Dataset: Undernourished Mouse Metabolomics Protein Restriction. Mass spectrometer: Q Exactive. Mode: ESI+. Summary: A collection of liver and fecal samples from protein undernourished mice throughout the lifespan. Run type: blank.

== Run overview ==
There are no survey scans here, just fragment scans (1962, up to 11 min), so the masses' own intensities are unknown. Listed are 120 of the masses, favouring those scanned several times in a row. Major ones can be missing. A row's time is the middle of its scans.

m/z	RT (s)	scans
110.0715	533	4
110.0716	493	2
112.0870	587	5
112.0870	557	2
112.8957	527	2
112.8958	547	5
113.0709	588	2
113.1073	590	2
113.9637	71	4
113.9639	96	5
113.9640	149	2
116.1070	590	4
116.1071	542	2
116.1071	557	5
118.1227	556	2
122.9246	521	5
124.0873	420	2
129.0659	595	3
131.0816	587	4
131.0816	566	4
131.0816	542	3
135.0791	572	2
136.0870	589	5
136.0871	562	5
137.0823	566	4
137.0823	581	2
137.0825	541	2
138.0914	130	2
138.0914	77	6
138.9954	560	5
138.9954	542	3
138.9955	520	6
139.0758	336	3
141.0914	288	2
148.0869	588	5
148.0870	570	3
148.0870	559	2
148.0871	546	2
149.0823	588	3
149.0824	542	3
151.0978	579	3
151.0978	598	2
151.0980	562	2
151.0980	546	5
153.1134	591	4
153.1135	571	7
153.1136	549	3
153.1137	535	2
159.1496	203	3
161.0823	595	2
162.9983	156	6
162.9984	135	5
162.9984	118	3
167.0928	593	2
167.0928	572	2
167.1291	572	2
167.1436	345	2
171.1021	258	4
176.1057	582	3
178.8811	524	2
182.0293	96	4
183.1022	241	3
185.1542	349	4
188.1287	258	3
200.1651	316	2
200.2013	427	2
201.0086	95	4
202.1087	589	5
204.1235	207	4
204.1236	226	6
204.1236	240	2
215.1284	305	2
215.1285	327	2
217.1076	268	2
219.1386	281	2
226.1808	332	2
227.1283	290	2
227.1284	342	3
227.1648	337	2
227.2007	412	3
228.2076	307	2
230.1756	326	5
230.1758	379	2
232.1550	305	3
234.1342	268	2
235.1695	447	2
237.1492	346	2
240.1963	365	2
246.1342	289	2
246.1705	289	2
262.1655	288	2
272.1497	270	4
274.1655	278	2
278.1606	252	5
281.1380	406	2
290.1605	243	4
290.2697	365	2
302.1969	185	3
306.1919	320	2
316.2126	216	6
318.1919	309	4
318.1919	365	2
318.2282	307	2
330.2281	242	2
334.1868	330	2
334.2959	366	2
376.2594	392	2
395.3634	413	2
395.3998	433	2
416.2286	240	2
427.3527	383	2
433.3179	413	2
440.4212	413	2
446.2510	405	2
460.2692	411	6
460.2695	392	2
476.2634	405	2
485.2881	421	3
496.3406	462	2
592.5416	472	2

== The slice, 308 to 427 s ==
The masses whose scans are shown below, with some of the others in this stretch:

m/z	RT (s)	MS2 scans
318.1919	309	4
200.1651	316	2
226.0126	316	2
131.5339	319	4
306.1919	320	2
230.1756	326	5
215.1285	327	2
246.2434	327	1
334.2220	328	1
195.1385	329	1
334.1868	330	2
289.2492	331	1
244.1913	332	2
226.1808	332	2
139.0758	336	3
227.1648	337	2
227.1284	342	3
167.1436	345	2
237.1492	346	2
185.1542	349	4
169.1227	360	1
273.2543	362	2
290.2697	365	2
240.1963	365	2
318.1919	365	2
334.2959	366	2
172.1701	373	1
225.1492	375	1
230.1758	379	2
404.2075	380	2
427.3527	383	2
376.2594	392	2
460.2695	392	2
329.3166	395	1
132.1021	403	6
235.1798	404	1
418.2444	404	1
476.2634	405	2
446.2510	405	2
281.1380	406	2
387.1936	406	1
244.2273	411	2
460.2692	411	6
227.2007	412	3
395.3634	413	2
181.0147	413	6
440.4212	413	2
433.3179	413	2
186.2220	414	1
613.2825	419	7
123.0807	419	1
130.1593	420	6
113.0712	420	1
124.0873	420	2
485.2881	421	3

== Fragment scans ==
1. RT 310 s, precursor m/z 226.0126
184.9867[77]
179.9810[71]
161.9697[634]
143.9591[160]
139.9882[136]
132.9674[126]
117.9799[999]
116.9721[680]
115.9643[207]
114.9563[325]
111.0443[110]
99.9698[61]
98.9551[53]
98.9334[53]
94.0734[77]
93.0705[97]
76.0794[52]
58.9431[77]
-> Likely inorganic or metal-containing ion.

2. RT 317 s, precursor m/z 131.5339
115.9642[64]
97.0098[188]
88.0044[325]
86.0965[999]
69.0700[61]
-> Not annotated.

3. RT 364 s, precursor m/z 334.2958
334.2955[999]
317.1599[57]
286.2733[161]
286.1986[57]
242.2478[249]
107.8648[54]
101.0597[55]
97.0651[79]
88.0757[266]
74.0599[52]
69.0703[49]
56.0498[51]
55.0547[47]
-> Likely formula C18H39NO4 ([M+H]+, ion C18H40NO4+).
Possible structures for C18H36O4 [M+NH4]+ (probability): 15% 9,10-Dihydroxystearic acid, CCCCCCCCC(O)C(O)CCCCCCCC(=O)O; 85% other
Peaks: 55.0547 C4H7+; 56.0498 C3H6N+; 69.0703 C5H9+; 74.0599 C3H8NO+; 88.0757 C4H10NO+; 97.0651 C6H9O+; 101.0597 C5H9O2+; 242.2478 C15H32NO+ loss of C3H8O3; 286.2733 C17H36NO2+ loss of CH4O2; 334.2955 C18H40NO4+ precursor

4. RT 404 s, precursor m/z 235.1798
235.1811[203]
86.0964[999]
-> Tentative composition C14H23N2O+.
Peaks: 86.0964 C5H12N+; 235.1811 C14H23N2O+ precursor

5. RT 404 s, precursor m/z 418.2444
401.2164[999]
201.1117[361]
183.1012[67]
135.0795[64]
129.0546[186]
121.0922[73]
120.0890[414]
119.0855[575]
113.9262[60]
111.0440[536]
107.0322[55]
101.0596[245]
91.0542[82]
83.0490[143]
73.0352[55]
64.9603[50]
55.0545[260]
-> [M+NH4]+ of C20H32O8; best candidate, uncertain: (AA-BD)2 cylic, O=C1CCCCC(=O)OCCCCOC(=O)CCCCC(=O)OCCCCO1.
Possible structures for C20H32O8 [M+NH4]+ (probability): 60% (AA-BD)2 cylic, O=C1CCCCC(=O)OCCCCOC(=O)CCCCC(=O)OCCCCO1; 3% CC1OC(=O)CCCCC(=O)OC(C)C(C)OC(=O)CCCCC(=O)OC1C (in silico); 37% other
Peaks: 55.0545 C4H7+; 83.0490 C5H7O+; 91.0542 C7H7+; 101.0596 C5H9O2+; 111.0440 C6H7O2+; 119.0855 C9H11+; 129.0546 C6H9O3+; 135.0795 C9H11O+; 183.1012 C10H15O3+; 201.1117 C10H17O4+; 401.2164 C20H33O8+ loss of NH3

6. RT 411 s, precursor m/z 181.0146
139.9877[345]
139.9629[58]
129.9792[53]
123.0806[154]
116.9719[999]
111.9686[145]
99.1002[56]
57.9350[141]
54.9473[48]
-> Likely inorganic or metal-containing ion.

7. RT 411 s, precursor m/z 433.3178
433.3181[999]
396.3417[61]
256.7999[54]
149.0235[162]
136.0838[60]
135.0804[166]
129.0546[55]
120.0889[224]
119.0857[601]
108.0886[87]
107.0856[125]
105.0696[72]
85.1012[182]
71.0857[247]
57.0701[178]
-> Small ions: 119.0857 C9H11+, 107.0856 C8H11+, 105.0696 C8H9+, 85.1012 C6H13+, 71.0857 C5H11+, 57.0701 C4H9+. Tentative formulas, best first: C24H41N4O3+ 0.46.

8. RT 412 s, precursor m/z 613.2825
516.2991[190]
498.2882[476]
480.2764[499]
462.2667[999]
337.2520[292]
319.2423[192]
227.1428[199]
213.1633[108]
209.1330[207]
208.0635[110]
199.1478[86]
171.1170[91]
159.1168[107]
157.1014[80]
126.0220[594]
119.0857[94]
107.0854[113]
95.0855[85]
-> Tentatively 3-Sulfocholyltaurine, CC(CCC(=O)NCCS(=O)(=O)O)C1CCC2C3C(O)CC4CC(OS(=O)(=O)O)CCC4(C)C3CC(O)C12C or a related isomer (C26H45NO10S2, [M+NH4]+). Class: Steroids and steroid derivatives.
Possible structures for C26H45NO10S2 [M+NH4]+ (probability): 26% 3-Sulfocholyltaurine, CC(CCC(=O)NCCS(=O)(=O)O)C1CCC2C3C(O)CC4CC(OS(=O)(=O)O)CCC4(C)C3CC(O)C12C; 16% CC(CCC(=O)NCCS(=O)(=O)O)C1CCC2C3C(OS(=O)(=O)O)CC4CC(O)CCC4(C)C3CC(O)C12C; 58% other
Peaks: 95.0855 C7H11+; 107.0854 C8H11+; 119.0857 C9H11+; 126.0220 C2H8NO3S+; 157.1014 C12H13+; 159.1168 C12H15+; 171.1170 C13H15+; 199.1478 C15H19+; 208.0635 C7H14NO4S+; 213.1633 C16H21+; 227.1428 C16H19O+; 516.2991 C26H46NO7S+ loss of H3NO3S

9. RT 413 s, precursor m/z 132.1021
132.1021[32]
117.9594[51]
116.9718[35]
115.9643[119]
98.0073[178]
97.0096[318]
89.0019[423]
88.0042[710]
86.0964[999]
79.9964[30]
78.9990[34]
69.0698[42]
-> Tentatively Leucine, CC(C)CC(N)C(=O)O or a related isomer (C6H13NO2, [M+H]+). Much of the strong signal is not assigned to this ion.

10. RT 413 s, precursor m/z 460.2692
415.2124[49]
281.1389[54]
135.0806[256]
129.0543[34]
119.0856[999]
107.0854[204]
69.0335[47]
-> Tentative composition C26H38NO6+. This scan alone may not settle the call.
Peaks: 69.0335 C4H5O+; 107.0854 C8H11+; 119.0856 C9H11+; 135.0806 C9H11O+; 281.1389 C15H21O5+; 415.2124 C24H31O6+ loss of C2H7N

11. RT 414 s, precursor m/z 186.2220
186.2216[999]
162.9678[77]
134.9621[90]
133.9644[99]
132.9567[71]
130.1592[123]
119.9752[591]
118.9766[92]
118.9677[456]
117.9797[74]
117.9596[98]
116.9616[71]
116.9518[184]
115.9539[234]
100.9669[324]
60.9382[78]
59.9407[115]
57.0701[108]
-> The ion is C12H28N+. Much of the strong signal is not assigned to this ion.

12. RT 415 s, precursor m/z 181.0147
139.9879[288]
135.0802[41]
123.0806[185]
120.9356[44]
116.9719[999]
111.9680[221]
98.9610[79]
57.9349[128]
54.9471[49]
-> Likely inorganic or metal-containing ion.

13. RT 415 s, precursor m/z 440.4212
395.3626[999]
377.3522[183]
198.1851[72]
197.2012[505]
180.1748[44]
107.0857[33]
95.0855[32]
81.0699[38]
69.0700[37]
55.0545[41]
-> Mass differences fit C2H7N to 395.3626. Tentative formulas, best first: C26H54N3O2+ 0.39.

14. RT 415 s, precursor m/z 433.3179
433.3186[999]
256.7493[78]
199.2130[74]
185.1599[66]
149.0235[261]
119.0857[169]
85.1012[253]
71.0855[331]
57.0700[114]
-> Tentative composition C24H46KN2O2+. Another ion of the same compound would help confirm this.
Peaks: 57.0700 C4H9+; 71.0855 C5H11+; 85.1012 C6H13+; 119.0857 C9H11+; 433.3186 C24H46KN2O2+ precursor

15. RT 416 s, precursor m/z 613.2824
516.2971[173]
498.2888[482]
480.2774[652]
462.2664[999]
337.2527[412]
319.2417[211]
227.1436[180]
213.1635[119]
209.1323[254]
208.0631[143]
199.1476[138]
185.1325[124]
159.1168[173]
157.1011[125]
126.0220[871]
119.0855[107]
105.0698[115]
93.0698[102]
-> Tentatively 3-Sulfocholyltaurine, CC(CCC(=O)NCCS(=O)(=O)O)C1CCC2C3C(O)CC4CC(OS(=O)(=O)O)CCC4(C)C3CC(O)C12C or a related isomer (C26H45NO10S2, [M+NH4]+).
Possible structures for C26H45NO10S2 [M+NH4]+ (probability): 26% 3-Sulfocholyltaurine, CC(CCC(=O)NCCS(=O)(=O)O)C1CCC2C3C(O)CC4CC(OS(=O)(=O)O)CCC4(C)C3CC(O)C12C; 16% CC(CCC(=O)NCCS(=O)(=O)O)C1CCC2C3C(OS(=O)(=O)O)CC4CC(O)CCC4(C)C3CC(O)C12C; 58% other
Peaks: 93.0698 C7H9+; 105.0698 C8H9+; 119.0855 C9H11+; 126.0220 C2H8NO3S+; 157.1011 C12H13+; 159.1168 C12H15+; 185.1325 C14H17+; 199.1476 C15H19+; 213.1635 C16H21+; 227.1436 C16H19O+; 480.2774 C22H42NO10+; 498.2888 C23H48NO6S2+; 516.2971 C26H46NO7S+ loss of H3NO3S

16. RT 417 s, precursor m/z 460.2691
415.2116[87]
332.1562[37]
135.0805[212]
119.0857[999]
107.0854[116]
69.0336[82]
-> Tentative composition C26H38NO6+. This scan alone may not settle the call.
Peaks: 69.0336 C4H5O+; 107.0854 C8H11+; 119.0857 C9H11+; 135.0805 C9H11O+; 415.2116 C24H31O6+ loss of C2H7N

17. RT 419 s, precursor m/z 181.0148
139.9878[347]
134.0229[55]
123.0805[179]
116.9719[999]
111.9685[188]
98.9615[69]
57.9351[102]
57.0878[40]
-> Likely inorganic or metal-containing ion.

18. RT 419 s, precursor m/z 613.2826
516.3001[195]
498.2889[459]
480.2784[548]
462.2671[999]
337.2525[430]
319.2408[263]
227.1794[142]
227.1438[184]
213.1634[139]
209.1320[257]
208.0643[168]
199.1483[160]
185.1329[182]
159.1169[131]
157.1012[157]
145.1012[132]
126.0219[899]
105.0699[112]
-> Tentatively 3-Sulfocholyltaurine, CC(CCC(=O)NCCS(=O)(=O)O)C1CCC2C3C(O)CC4CC(OS(=O)(=O)O)CCC4(C)C3CC(O)C12C or a related isomer (C26H45NO10S2, [M+NH4]+). Class: Steroids and steroid derivatives.
Possible structures for C26H45NO10S2 [M+NH4]+ (probability): 26% 3-Sulfocholyltaurine, CC(CCC(=O)NCCS(=O)(=O)O)C1CCC2C3C(O)CC4CC(OS(=O)(=O)O)CCC4(C)C3CC(O)C12C; 16% CC(CCC(=O)NCCS(=O)(=O)O)C1CCC2C3C(OS(=O)(=O)O)CC4CC(O)CCC4(C)C3CC(O)C12C; 58% other
Peaks: 105.0699 C8H9+; 126.0219 C2H8NO3S+; 145.1012 C11H13+; 157.1012 C12H13+; 159.1169 C12H15+; 185.1329 C14H17+; 199.1483 C15H19+; 208.0643 C7H14NO4S+; 213.1634 C16H21+; 227.1438 C16H19O+; 227.1794 C17H23+; 462.2671 C22H40NO9+; 498.2889 C23H48NO6S2+; 516.3001 C26H46NO7S+ loss of H3NO3S

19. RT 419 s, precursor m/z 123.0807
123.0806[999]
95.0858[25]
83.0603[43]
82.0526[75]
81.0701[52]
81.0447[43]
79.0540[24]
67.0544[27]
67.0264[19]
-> The ion is C8H11O+.

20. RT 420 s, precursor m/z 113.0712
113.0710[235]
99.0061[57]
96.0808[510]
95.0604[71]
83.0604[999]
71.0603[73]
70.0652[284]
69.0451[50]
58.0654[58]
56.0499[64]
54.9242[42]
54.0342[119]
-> Likely formula C5H8N2O ([M+H]+, ion C5H9N2O+).
Peaks: 54.0342 C3H4N+ loss of C2H5NO; 56.0499 C3H6N+ loss of C2H3NO; 58.0654 C3H8N+ loss of C2HNO; 69.0451 C3H5N2+ loss of C2H4O; 70.0652 C4H8N+ loss of HNCO; 71.0603 C3H7N2+ loss of C2H2O; 83.0604 C4H7N2+ loss of CH2O; 95.0604 C5H7N2+ loss of H2O; 113.0710 C5H9N2O+ precursor

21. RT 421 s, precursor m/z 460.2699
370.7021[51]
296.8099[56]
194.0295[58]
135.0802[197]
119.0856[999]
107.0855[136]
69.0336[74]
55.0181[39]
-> Tentative composition C26H38NO6+. This scan alone may not settle the call.
Peaks: 69.0336 C4H5O+; 107.0855 C8H11+; 119.0856 C9H11+; 135.0802 C9H11O+

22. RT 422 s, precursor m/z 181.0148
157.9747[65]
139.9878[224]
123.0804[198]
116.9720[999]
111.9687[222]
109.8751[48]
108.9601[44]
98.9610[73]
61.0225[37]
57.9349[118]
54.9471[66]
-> Likely inorganic or metal-containing ion.

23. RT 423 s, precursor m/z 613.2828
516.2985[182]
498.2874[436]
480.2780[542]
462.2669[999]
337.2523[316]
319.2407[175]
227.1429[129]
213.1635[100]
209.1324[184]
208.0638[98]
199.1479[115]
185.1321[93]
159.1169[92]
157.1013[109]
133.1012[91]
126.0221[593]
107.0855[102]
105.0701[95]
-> Tentatively 3-Sulfocholyltaurine, CC(CCC(=O)NCCS(=O)(=O)O)C1CCC2C3C(O)CC4CC(OS(=O)(=O)O)CCC4(C)C3CC(O)C12C or a related isomer (C26H45NO10S2, [M+NH4]+). Class: Steroids and steroid derivatives.
Possible structures for C26H45NO10S2 [M+NH4]+ (probability): 26% 3-Sulfocholyltaurine, CC(CCC(=O)NCCS(=O)(=O)O)C1CCC2C3C(O)CC4CC(OS(=O)(=O)O)CCC4(C)C3CC(O)C12C; 16% CC(CCC(=O)NCCS(=O)(=O)O)C1CCC2C3C(OS(=O)(=O)O)CC4CC(O)CCC4(C)C3CC(O)C12C; 58% other
Peaks: 105.0701 C8H9+; 107.0855 C8H11+; 126.0221 C2H8NO3S+; 133.1012 C10H13+; 157.1013 C12H13+; 159.1169 C12H15+; 185.1321 C14H17+; 199.1479 C15H19+; 208.0638 C7H14NO4S+; 213.1635 C16H21+; 227.1429 C16H19O+; 462.2669 C22H40NO9+; 480.2780 C22H42NO10+; 516.2985 C26H46NO7S+ loss of H3NO3S

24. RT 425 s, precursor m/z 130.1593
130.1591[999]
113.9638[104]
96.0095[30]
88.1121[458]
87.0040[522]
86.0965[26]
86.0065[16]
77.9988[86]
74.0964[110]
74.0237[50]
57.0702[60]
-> The ion is C8H20N+. Possibly formed in the source.

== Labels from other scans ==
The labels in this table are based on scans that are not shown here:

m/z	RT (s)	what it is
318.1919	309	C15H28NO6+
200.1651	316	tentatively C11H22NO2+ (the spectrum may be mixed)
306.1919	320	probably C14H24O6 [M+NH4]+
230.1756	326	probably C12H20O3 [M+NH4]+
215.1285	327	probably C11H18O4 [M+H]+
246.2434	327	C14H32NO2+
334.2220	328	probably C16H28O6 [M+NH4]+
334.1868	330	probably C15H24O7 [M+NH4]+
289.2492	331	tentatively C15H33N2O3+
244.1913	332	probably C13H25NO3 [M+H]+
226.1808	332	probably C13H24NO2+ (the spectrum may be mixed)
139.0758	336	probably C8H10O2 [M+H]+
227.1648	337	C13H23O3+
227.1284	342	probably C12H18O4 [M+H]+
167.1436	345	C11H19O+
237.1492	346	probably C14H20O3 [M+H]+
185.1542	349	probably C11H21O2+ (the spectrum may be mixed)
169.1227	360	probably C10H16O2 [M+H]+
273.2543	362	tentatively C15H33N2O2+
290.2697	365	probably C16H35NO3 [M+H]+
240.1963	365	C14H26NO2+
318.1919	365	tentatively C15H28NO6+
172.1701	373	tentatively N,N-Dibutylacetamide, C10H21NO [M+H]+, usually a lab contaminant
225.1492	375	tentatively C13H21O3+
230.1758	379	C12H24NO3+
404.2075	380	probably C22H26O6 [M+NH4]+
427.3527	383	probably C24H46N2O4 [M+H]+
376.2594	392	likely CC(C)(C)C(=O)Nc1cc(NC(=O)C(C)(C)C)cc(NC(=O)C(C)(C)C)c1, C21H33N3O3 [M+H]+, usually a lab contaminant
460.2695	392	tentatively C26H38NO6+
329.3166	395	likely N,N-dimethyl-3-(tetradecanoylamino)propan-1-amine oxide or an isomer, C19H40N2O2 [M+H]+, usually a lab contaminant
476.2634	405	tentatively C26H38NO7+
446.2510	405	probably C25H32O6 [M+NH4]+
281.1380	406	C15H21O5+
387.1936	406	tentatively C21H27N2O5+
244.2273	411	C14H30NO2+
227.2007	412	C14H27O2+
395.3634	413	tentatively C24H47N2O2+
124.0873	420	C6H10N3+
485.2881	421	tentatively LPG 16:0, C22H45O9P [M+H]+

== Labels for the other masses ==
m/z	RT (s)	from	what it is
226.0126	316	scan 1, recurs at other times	probably an inorganic or metal-containing ion (perhaps background, or a peak's tail)
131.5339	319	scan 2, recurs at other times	not assigned (perhaps background, or a peak's tail)
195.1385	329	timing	probably [M+H-H2O]+ of the molecule that gives 230.1756 (C12H20O3)
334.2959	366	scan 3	probably C18H39NO4 [M+H]+
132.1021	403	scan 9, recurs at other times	tentatively Leucine or an isomer, C6H13NO2 [M+H]+ (the spectrum may be mixed) (perhaps background, or a peak's tail)
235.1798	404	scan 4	tentatively C14H23N2O+
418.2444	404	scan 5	tentatively (AA-BD)2 cylic, C20H32O8 [M+NH4]+, usually a lab contaminant
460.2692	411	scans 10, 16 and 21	tentatively C26H38NO6+
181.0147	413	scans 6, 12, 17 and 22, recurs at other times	probably an inorganic or metal-containing ion (perhaps background, or a peak's tail)
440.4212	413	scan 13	not assigned
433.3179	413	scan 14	tentatively C24H46KN2O2+
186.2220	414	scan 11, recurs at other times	probably C12H28N+ (the spectrum may be mixed) (perhaps background, or a peak's tail)
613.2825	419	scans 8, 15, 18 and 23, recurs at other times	tentatively 3-Sulfocholyltaurine or an isomer, C26H45NO10S2 [M+NH4]+ (perhaps background, or a peak's tail)
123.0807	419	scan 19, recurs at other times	probably C8H11O+ (perhaps background, or a peak's tail)
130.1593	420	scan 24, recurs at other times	probably C8H20N+ (perhaps background, or a peak's tail)
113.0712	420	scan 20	probably C5H8N2O [M+H]+

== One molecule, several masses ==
- At 326 s, 2 masses probably come from one molecule, C12H20O3: 230.1756 [M+NH4]+ and 195.1385 [M+H-H2O]+.